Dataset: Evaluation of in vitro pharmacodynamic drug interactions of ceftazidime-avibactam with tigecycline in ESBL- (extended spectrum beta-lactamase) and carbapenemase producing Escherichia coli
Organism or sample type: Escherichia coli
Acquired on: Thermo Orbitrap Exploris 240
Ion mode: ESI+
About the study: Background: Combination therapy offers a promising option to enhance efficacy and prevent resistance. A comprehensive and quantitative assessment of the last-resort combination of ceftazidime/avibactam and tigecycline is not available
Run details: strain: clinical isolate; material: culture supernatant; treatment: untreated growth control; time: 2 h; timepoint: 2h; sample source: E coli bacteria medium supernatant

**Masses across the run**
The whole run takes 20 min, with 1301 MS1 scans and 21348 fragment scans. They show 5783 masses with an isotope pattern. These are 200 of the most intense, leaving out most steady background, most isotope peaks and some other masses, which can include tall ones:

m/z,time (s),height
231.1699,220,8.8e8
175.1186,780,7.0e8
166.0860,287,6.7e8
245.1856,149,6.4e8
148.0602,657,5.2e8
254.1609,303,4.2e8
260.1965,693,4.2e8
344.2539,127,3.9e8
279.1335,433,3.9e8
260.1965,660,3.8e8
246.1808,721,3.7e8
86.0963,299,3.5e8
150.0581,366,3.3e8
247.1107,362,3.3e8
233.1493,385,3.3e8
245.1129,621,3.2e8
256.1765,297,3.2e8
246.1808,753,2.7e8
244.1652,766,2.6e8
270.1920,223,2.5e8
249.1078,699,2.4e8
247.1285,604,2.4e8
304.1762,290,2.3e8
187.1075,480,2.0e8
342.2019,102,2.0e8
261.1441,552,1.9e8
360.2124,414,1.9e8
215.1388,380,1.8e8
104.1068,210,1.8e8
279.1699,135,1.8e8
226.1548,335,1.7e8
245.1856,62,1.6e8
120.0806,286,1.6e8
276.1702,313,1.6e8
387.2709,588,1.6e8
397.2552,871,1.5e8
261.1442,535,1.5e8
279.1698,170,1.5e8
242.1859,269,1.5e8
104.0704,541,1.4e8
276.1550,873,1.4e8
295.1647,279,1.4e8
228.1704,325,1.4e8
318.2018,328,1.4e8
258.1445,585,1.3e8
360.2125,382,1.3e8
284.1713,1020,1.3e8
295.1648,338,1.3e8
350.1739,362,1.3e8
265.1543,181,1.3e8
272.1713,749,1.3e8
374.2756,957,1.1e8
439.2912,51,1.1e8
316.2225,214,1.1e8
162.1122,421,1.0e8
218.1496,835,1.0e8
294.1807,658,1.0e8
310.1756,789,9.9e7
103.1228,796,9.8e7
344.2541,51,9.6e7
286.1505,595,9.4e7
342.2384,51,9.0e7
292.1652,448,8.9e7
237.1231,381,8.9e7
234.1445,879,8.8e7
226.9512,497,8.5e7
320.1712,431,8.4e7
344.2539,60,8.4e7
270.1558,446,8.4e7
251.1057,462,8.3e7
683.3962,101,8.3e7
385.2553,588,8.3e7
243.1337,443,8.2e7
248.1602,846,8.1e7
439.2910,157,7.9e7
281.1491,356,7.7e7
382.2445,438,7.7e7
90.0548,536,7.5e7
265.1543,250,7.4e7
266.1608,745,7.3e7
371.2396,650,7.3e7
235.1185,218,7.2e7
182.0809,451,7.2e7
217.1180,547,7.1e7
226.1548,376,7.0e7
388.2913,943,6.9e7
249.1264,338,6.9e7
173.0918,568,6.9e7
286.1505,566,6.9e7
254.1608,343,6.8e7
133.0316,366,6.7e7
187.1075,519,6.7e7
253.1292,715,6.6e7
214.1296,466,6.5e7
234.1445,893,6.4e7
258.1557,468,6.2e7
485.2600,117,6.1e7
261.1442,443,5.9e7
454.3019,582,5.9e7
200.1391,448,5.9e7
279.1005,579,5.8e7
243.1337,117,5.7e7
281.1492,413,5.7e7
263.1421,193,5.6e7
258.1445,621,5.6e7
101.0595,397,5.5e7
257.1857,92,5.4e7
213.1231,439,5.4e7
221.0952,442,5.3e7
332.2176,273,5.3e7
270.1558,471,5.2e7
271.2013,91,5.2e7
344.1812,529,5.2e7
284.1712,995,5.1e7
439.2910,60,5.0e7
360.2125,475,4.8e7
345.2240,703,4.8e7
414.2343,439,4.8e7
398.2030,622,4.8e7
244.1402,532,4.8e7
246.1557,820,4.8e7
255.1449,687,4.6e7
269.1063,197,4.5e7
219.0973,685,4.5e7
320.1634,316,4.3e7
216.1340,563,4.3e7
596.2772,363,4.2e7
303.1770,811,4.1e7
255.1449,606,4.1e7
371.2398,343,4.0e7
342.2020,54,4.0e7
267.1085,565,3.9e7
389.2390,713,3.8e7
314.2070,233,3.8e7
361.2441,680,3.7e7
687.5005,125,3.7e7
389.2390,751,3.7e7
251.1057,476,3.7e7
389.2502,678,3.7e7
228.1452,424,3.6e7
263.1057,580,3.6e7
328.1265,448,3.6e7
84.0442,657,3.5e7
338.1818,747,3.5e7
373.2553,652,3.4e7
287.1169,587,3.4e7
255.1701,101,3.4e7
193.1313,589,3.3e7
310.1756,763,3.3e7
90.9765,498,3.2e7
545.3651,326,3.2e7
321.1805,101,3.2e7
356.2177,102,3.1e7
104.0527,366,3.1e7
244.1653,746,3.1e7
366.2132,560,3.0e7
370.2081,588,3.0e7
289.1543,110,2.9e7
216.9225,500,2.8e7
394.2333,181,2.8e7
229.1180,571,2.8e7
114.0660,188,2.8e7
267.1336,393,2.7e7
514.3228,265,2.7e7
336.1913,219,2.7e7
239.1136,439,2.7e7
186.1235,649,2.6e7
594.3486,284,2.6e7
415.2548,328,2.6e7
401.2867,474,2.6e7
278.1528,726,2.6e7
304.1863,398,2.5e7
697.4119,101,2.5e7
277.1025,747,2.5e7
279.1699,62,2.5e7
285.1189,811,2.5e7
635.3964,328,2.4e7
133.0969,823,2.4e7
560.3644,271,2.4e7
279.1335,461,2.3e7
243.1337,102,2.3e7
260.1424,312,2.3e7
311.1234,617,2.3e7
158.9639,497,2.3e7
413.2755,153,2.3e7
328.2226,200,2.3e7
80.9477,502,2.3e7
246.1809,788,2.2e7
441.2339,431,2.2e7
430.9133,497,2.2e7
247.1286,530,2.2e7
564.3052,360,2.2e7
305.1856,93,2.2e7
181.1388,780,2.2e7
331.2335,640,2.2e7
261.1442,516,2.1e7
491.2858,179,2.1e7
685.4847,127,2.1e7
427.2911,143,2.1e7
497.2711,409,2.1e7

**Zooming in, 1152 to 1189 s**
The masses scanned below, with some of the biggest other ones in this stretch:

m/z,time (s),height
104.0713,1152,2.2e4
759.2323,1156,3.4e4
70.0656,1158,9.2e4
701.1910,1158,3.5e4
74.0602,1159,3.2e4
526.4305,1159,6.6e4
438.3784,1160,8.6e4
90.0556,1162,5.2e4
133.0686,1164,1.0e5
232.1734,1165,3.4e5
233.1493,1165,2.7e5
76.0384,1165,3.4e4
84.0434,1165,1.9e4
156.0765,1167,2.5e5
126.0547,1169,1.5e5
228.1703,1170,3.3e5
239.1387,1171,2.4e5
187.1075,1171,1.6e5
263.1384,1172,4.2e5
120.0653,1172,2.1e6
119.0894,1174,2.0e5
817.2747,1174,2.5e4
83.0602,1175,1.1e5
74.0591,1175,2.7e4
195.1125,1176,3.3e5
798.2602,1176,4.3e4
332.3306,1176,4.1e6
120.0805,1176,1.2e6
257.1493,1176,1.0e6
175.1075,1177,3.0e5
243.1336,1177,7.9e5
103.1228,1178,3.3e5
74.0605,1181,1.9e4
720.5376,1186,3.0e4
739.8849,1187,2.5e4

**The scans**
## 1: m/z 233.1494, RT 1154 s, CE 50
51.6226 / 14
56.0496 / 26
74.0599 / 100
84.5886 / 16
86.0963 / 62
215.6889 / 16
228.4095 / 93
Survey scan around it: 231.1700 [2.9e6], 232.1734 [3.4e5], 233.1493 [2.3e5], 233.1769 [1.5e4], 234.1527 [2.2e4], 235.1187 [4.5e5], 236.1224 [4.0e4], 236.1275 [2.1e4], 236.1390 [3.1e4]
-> Ion C10H21N2O4+, likely [M+H]+ of C10H20N2O4; structure open.
Assigned peaks:
- 56.0496: C3H6N+
- 74.0599: C3H8NO+
- 86.0963: C5H12N+
Candidates for C10H20N2O4 [M+H]+, with the chance of each:
- Threonylleucine, CC(C)CC(NC(=O)C(N)C(C)O)C(=O)O (11%)
- Thr-Ile, CCC(C)C(NC(=O)C(N)C(C)O)C(=O)O (5%)
- other (84%)

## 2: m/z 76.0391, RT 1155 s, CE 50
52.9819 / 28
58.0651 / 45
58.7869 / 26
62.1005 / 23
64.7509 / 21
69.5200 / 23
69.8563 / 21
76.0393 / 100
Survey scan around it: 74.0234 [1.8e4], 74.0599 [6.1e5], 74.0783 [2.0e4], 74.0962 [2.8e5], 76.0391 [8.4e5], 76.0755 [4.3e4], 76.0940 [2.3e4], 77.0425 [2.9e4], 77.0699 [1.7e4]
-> Tentative composition C2H6NO2+. A better scan would help confirm this. Much of the strong signal is not assigned to this ion.

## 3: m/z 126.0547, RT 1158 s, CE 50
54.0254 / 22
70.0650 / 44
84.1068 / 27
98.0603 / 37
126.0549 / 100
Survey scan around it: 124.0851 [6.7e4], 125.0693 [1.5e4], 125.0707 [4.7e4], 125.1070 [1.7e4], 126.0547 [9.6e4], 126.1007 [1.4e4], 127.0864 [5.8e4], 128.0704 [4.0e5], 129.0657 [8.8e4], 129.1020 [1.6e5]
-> Ion C6H8NO2+, likely [M+H]+ of C6H7NO2; structure open.
Assigned peaks:
- 70.0650: C4H8N+ (loss of C2O2)
- 98.0603: C5H8NO+ (loss of CO)
- 126.0549: C6H8NO2+ precursor
Candidates, with the chance of each:
- 2,3-dihydropyridin-6-yl formate, O=COC1=NCCC=C1 as [M+H]+ (5%)
- (5-methyl-2H-pyrrol-4-yl) formate, CC1=NCC=C1OC=O as [M+H]+ (3%)
- O=C1CCCC(C(=O)O)N1 as [M+H-H2O]+ (3%)
- other (89%)

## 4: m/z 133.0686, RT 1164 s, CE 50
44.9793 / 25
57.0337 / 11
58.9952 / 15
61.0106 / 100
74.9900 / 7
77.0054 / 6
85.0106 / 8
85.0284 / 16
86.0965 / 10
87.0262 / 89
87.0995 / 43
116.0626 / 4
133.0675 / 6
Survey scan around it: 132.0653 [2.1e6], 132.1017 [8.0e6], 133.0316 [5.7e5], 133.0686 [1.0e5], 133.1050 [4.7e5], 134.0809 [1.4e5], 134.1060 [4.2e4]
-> Composition C5H10NO3+; not identified further. What was isolated is the M+1 isotope of that ion. The spectrum may be mixed.

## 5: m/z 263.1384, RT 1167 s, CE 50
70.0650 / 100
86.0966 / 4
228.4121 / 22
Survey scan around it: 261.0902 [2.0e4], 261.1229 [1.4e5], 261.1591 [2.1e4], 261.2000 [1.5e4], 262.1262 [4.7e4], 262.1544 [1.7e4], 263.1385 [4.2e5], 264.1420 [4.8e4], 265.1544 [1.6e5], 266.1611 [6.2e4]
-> Ion C14H19N2O3+, likely [M+H]+ of C14H18N2O3; structure open. A better scan would help confirm this.
Assigned peaks:
- 70.0650: C4H8N+
- 86.0966: C5H12N+
Candidates for C14H18N2O3 [M+H]+, with the chance of each:
- Prolylyphenylalanine, O=C(O)C(Cc1ccccc1)NC(=O)C1CCCN1 (10%)
- other (90%)

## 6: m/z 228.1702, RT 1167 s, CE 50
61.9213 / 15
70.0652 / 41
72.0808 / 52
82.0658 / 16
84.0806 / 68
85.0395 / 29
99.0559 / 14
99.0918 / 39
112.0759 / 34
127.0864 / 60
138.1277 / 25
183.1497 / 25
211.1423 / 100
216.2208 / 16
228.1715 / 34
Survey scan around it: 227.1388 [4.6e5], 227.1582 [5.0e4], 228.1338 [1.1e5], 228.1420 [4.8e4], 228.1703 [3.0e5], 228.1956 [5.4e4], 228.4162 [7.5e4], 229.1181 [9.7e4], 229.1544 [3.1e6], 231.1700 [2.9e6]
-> Composition C11H22N3O2+; not identified further. The spectrum may be mixed.
Assigned peaks:
- 70.0652: C4H8N+
- 72.0808: C4H10N+
- 82.0658: C5H8N+
- 84.0806: C5H10N+
- 85.0395: C3H5N2O+
- 99.0559: C4H7N2O+
- 99.0918: C5H11N2+
- 112.0759: C6H10NO+
- 127.0864: C6H11N2O+
- 138.1277: C9H16N+ (loss of C2H6N2O2)
- 183.1497: C10H19N2O+ (loss of CH3NO)
- 228.1715: C11H22N3O2+ precursor
Candidates for C11H21N3O2 [M+H]+, with the chance of each:
- 3-(4-aminobutyl)-6-propan-2-ylpiperazine-2,5-dione, CC(C)C1NC(=O)C(CCCCN)NC1=O (in silico) (10%)
- other (90%)

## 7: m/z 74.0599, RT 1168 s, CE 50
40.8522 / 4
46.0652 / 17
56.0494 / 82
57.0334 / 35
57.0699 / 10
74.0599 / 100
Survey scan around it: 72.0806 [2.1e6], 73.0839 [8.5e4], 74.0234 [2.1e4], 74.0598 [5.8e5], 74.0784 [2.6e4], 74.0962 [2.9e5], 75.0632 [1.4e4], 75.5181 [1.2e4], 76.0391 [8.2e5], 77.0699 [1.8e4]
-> Ion C3H8NO+, likely [M+H]+ of C3H7NO; structure open.
Assigned peaks:
- 46.0652: C2H8N+ (loss of CO)
- 56.0494: C3H6N+ (loss of H2O)
- 57.0334: C3H5O+ (loss of NH3)
- 74.0599: C3H8NO+ precursor
Candidates for C3H7NO [M+H]+, with the chance of each:
- Aminoacetone, CC(=O)CN (39%)
- Propanamide, CCC(N)=O (9%)
- 2-aminoprop-2-en-1-ol, C=C(N)CO (3%)
- other (49%)

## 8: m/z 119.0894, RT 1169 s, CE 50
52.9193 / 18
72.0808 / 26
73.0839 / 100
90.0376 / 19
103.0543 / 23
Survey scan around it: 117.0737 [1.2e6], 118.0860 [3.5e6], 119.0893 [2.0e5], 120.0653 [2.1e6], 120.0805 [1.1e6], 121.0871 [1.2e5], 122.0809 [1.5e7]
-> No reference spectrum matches. No formula scored well. Mass differences fit CH2O2 to 73.0839.

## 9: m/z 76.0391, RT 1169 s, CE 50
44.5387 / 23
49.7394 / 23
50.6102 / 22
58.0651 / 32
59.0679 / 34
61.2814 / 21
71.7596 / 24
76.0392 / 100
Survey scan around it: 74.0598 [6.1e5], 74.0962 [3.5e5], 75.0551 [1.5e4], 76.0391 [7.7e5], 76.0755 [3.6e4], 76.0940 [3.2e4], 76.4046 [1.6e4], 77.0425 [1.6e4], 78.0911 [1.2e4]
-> Tentative composition C2H6NO2+. Much of the strong signal is not assigned to this ion.

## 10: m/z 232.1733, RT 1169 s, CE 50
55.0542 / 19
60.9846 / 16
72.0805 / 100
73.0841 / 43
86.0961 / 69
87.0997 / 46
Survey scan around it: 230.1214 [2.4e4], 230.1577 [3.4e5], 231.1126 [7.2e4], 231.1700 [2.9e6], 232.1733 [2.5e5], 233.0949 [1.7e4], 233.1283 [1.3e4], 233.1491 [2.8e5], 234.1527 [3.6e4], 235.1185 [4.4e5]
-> [M+H]+ of C11H22N2O3; a weak lead is ValylIsoleucine, CCC(C)C(NC(=O)C(N)C(C)C)C(=O)O or something close to it. What was isolated is the M+1 isotope of that ion.

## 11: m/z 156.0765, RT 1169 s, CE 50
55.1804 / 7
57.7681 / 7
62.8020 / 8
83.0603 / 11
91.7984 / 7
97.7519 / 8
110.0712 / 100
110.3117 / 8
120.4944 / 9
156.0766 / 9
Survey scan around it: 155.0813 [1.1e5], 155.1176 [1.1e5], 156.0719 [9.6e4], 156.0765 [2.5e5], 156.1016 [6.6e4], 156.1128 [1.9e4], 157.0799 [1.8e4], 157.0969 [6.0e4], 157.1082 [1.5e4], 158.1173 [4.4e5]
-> C6H9N3O2, seen as [M+H]+; assigned to histidine, NC(Cc1c[nH]cn1)C(=O)O. Likely class: Carboxylic acids and derivatives.
Assigned peaks:
- 83.0603: C4H7N2+ (*Cc1c[nH]cn1)
- 110.0712: C5H8N3+ histidine immonium
- 156.0766: C6H10N3O2+ precursor
Candidates for C6H9N3O2 [M+H]+, with the chance of each:
- histidine, NC(Cc1c[nH]cn1)C(=O)O (95%)
- other (5%)

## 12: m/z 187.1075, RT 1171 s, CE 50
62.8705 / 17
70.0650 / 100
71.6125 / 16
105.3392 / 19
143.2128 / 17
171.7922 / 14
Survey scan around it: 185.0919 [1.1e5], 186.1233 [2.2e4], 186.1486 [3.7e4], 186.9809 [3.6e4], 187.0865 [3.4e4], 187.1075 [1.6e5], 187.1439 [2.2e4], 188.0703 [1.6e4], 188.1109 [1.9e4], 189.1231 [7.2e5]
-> Ion C8H15N2O3+, likely [M+H]+ of C8H14N2O3; structure open. A better scan would help confirm this.
Assigned peaks:
- 70.0650: C4H8N+
Candidates for C8H14N2O3 [M+H]+, with the chance of each:
- Alanyl-proline, CC(N)C(=O)N1CCCC1C(=O)O (10%)
- Methyl prolylglycinate, COC(=O)CNC(=O)C1CCCN1 (4%)
- other (86%)

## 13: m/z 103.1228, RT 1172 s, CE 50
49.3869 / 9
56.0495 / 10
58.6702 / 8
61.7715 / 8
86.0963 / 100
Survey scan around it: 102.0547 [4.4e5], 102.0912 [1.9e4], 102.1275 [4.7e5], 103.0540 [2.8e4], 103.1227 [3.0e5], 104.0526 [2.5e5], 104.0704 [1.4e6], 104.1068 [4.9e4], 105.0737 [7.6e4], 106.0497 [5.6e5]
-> Ion C5H15N2+, likely [M+H]+ of C5H14N2; structure open.
Assigned peaks:
- 56.0495: C3H6N+
- 86.0963: C5H12N+ (loss of NH3)
Candidates for C5H14N2 [M+H]+, with the chance of each:
- Cadaverine, NCCCCCN (12%)
- Dimethylaminopropylamine, CN(C)CCCN (11%)
- other (77%)

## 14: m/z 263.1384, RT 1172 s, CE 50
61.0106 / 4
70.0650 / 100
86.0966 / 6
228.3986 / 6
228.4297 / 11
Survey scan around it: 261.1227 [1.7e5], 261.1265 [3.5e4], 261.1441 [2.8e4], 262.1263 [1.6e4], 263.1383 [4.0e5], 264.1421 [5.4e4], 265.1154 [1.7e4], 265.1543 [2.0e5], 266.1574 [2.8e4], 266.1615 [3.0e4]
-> Ion C14H19N2O3+, likely [M+H]+ of C14H18N2O3; structure open. A better scan would help confirm this.
Assigned peaks:
- 70.0650: C4H8N+
- 86.0966: C5H12N+
Candidates for C14H18N2O3 [M+H]+, with the chance of each:
- Prolylyphenylalanine, O=C(O)C(Cc1ccccc1)NC(=O)C1CCCN1 (10%)
- other (90%)

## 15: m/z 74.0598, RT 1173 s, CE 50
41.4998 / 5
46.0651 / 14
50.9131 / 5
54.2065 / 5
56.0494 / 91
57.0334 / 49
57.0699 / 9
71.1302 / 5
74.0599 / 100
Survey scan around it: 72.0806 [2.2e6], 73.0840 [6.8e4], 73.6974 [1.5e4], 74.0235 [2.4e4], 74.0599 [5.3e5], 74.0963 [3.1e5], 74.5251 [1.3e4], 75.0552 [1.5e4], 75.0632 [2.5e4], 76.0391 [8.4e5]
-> Ion C3H8NO+, likely [M+H]+ of C3H7NO; structure open.
Assigned peaks:
- 46.0651: C2H8N+ (loss of CO)
- 56.0494: C3H6N+ (loss of H2O)
- 57.0334: C3H5O+ (loss of NH3)
- 74.0599: C3H8NO+ precursor
Candidates for C3H7NO [M+H]+, with the chance of each:
- Aminoacetone, CC(=O)CN (39%)
- Propanamide, CCC(N)=O (9%)
- 2-aminoprop-2-en-1-ol, C=C(N)CO (3%)
- other (49%)

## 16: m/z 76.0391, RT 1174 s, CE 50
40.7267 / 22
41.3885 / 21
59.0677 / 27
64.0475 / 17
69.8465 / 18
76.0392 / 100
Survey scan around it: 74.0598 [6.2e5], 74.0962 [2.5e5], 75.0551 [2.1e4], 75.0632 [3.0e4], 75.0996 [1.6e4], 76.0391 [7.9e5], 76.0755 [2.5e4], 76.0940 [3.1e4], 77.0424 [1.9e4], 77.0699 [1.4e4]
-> Tentative composition C2H6NO2+. A better scan would help confirm this.

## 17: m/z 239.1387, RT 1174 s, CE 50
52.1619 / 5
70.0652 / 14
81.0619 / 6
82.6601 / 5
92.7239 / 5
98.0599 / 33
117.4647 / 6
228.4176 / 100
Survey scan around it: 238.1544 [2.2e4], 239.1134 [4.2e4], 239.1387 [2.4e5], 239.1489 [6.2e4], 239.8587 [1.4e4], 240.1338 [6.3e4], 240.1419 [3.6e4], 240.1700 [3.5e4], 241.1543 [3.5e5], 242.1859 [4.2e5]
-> Composition C12H19N2O3+; not identified further. Much of the strong signal is not assigned to this ion.

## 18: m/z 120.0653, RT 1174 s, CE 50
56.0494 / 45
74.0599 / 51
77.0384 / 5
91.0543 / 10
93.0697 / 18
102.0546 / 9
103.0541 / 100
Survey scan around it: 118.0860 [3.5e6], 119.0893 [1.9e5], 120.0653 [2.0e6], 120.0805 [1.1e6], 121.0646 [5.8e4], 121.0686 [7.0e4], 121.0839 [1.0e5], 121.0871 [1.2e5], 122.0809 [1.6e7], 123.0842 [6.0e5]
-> Composition C4H10NO3+; not identified further.

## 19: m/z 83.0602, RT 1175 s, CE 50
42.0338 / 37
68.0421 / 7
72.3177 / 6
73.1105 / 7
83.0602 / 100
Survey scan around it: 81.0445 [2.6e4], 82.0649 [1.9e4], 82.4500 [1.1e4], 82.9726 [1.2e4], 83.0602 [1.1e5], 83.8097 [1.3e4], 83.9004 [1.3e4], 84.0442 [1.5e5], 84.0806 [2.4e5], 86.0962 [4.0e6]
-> Composition C4H7N2+; not identified further.
Assigned peaks:
- 42.0338: C2H4N+ (loss of C2H3N)
- 83.0602: C4H7N2+ precursor

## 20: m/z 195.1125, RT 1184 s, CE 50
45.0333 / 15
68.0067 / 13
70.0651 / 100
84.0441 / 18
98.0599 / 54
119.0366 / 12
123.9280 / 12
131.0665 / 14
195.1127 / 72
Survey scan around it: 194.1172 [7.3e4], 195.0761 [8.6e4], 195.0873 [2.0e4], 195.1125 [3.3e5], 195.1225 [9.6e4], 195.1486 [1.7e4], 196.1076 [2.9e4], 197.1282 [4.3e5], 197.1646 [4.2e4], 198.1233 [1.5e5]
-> Composition C10H15N2O2+; not identified further.
Assigned peaks:
- 45.0333: C2H5O+
- 70.0651: C4H8N+
- 84.0441: C4H6NO+
- 98.0599: C5H8NO+ (loss of C5H7NO)
- 119.0366: C7H5NO+•
- 195.1127: C10H15N2O2+ precursor

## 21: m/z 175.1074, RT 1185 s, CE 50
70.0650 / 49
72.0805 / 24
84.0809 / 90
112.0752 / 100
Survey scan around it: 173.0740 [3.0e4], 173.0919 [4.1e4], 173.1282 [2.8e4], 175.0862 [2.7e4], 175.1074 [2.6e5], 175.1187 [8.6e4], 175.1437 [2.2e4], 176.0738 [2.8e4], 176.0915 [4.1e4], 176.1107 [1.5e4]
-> Composition C7H15N2O3+; not identified further.
Assigned peaks:
- 70.0650: C4H8N+
- 72.0805: C4H10N+
- 84.0809: C5H10N+ (loss of C2H5NO3)
- 112.0752: C6H10NO+ (loss of CH5NO2)
Candidates for C7H14N2O3 [M+H]+, with the chance of each:
- N-epsilon-Formyl-L-lysine, NC(CCCCNC=O)C(=O)O (20%)
- other (80%)

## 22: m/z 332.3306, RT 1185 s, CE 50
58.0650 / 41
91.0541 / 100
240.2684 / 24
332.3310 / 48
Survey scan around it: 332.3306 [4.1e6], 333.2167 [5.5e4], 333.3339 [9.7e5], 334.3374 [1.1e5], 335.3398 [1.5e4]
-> Benzyl-dimethyl-tetradecylammonium, CCCCCCCCCCCCCC[N+](C)(C)Cc1ccccc1 or a close isomer (C23H42N, [M]+).
Assigned peaks:
- 58.0650: C3H8N+
- 91.0541: C7H7+
- 240.2684: C16H34N+ (loss of C7H8)
- 332.3310: C23H42N+ precursor

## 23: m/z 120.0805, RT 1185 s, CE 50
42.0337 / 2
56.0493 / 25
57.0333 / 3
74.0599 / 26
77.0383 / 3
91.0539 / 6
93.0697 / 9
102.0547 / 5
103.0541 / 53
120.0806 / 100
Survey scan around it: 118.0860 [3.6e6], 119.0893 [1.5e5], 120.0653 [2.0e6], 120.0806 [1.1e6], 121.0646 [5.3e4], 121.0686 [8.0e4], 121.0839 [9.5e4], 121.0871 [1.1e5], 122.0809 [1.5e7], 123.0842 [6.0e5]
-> Composition C8H10N+; not identified further. Possibly formed in the source.
Assigned peaks:
- 42.0337: C2H4N+ (loss of C6H6)
- 56.0493: C3H6N+ (loss of C5H4)
- 77.0383: C6H5+ (loss of C2H5N)
- 91.0539: C7H7+ (loss of CH3N)
- 93.0697: C7H9+ (loss of HCN)
- 103.0541: C8H7+ (loss of NH3)
- 120.0806: C8H10N+ precursor

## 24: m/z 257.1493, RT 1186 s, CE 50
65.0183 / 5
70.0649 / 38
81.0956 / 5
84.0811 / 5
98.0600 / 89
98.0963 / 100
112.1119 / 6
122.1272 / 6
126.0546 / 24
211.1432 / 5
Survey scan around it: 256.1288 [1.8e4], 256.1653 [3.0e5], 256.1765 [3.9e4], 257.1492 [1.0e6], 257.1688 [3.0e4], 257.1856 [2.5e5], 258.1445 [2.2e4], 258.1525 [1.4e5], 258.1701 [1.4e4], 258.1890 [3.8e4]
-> Ion C12H21N2O4+, likely [M+H]+ of C12H20N2O4; structure open. Likely class: Carboxylic acids and derivatives.
Assigned peaks:
- 70.0649: C4H8N+
- 84.0811: C5H10N+
- 98.0600: C5H8NO+
- 98.0963: C6H12N+
- 112.1119: C7H14N+
- 126.0546: C6H8NO2+
- 211.1432: C11H19N2O2+ (loss of CH2O2)
Candidates for C12H20N2O4 [M+H]+, with the chance of each:
- CCC(C)C(NC(=O)CN1CCCC1=O)C(=O)O (10%)
- CC(C)CC(NC(=O)C1CCCN1C=O)C(=O)O (in silico) (6%)
- CCC(C)C(NC(=O)C1CCCN1C=O)C(=O)O (in silico) (5%)
- CC(C)CC(NC(=O)CN1CCCC1=O)C(=O)O (3%)
- other (76%)

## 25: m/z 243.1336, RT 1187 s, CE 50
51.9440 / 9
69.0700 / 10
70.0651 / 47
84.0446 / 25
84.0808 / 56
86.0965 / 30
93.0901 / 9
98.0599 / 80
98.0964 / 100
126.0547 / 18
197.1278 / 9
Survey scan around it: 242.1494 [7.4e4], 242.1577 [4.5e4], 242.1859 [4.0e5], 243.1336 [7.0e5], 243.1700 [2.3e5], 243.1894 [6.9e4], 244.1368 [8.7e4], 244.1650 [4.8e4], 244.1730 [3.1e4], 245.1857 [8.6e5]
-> Composition C11H19N2O4+; not identified further.
Assigned peaks:
- 69.0700: C5H9+
- 70.0651: C4H8N+
- 84.0446: C4H6NO+
- 84.0808: C5H10N+
- 86.0965: C5H12N+
- 98.0599: C5H8NO+
- 98.0964: C6H12N+
- 126.0547: C6H8NO2+
- 197.1278: C10H17N2O2+ (loss of CH2O2)

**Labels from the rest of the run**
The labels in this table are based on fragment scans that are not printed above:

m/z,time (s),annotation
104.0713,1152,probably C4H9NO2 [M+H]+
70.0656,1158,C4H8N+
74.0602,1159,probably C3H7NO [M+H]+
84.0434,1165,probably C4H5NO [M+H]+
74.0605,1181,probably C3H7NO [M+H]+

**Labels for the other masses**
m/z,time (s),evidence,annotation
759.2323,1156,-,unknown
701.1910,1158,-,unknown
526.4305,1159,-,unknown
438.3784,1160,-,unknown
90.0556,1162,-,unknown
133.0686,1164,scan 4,perhaps an isotope peak of C5H10NO3+
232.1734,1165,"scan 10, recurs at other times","perhaps an isotope peak of C11H23N2O3+ (perhaps background, or a peak's tail)"
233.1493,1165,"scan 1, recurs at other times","probably C10H20N2O4 [M+H]+ (perhaps background, or a peak's tail)"
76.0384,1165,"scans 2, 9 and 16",tentatively C2H6NO2+ (the spectrum may be mixed)
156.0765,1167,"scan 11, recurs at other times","histidine, C6H9N3O2 [M+H]+ (perhaps background, or a peak's tail)"
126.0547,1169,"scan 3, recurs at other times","probably C6H7NO2 [M+H]+ (perhaps background, or a peak's tail)"
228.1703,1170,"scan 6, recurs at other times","C11H22N3O2+ (the spectrum may be mixed) (perhaps background, or a peak's tail)"
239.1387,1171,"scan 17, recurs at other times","probably C12H19N2O3+ (the spectrum may be mixed) (perhaps background, or a peak's tail)"
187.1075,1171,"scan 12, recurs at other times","probably C8H14N2O3 [M+H]+ (perhaps background, or a peak's tail)"
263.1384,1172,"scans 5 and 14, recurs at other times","probably C14H18N2O3 [M+H]+ (perhaps background, or a peak's tail)"
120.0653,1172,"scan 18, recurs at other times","probably C4H10NO3+ (perhaps background, or a peak's tail)"
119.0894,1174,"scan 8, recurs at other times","unknown (perhaps background, or a peak's tail)"
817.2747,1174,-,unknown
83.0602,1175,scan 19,C4H7N2+
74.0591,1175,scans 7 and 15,probably C3H7NO [M+H]+
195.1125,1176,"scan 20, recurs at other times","C10H15N2O2+ (perhaps background, or a peak's tail)"
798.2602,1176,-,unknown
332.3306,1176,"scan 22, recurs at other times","Benzyl-dimethyl-tetradecylammonium or an isomer, C23H42N [M]+, usually a lab contaminant (perhaps background, or a peak's tail)"
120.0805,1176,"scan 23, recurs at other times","C8H10N+ (perhaps background, or a peak's tail)"
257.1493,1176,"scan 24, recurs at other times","probably C12H20N2O4 [M+H]+ (perhaps background, or a peak's tail)"
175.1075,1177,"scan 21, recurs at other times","C7H15N2O3+ (perhaps background, or a peak's tail)"
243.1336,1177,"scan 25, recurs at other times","C11H19N2O4+ (perhaps background, or a peak's tail)"
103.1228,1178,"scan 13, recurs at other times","probably C5H14N2 [M+H]+ (perhaps background, or a peak's tail)"
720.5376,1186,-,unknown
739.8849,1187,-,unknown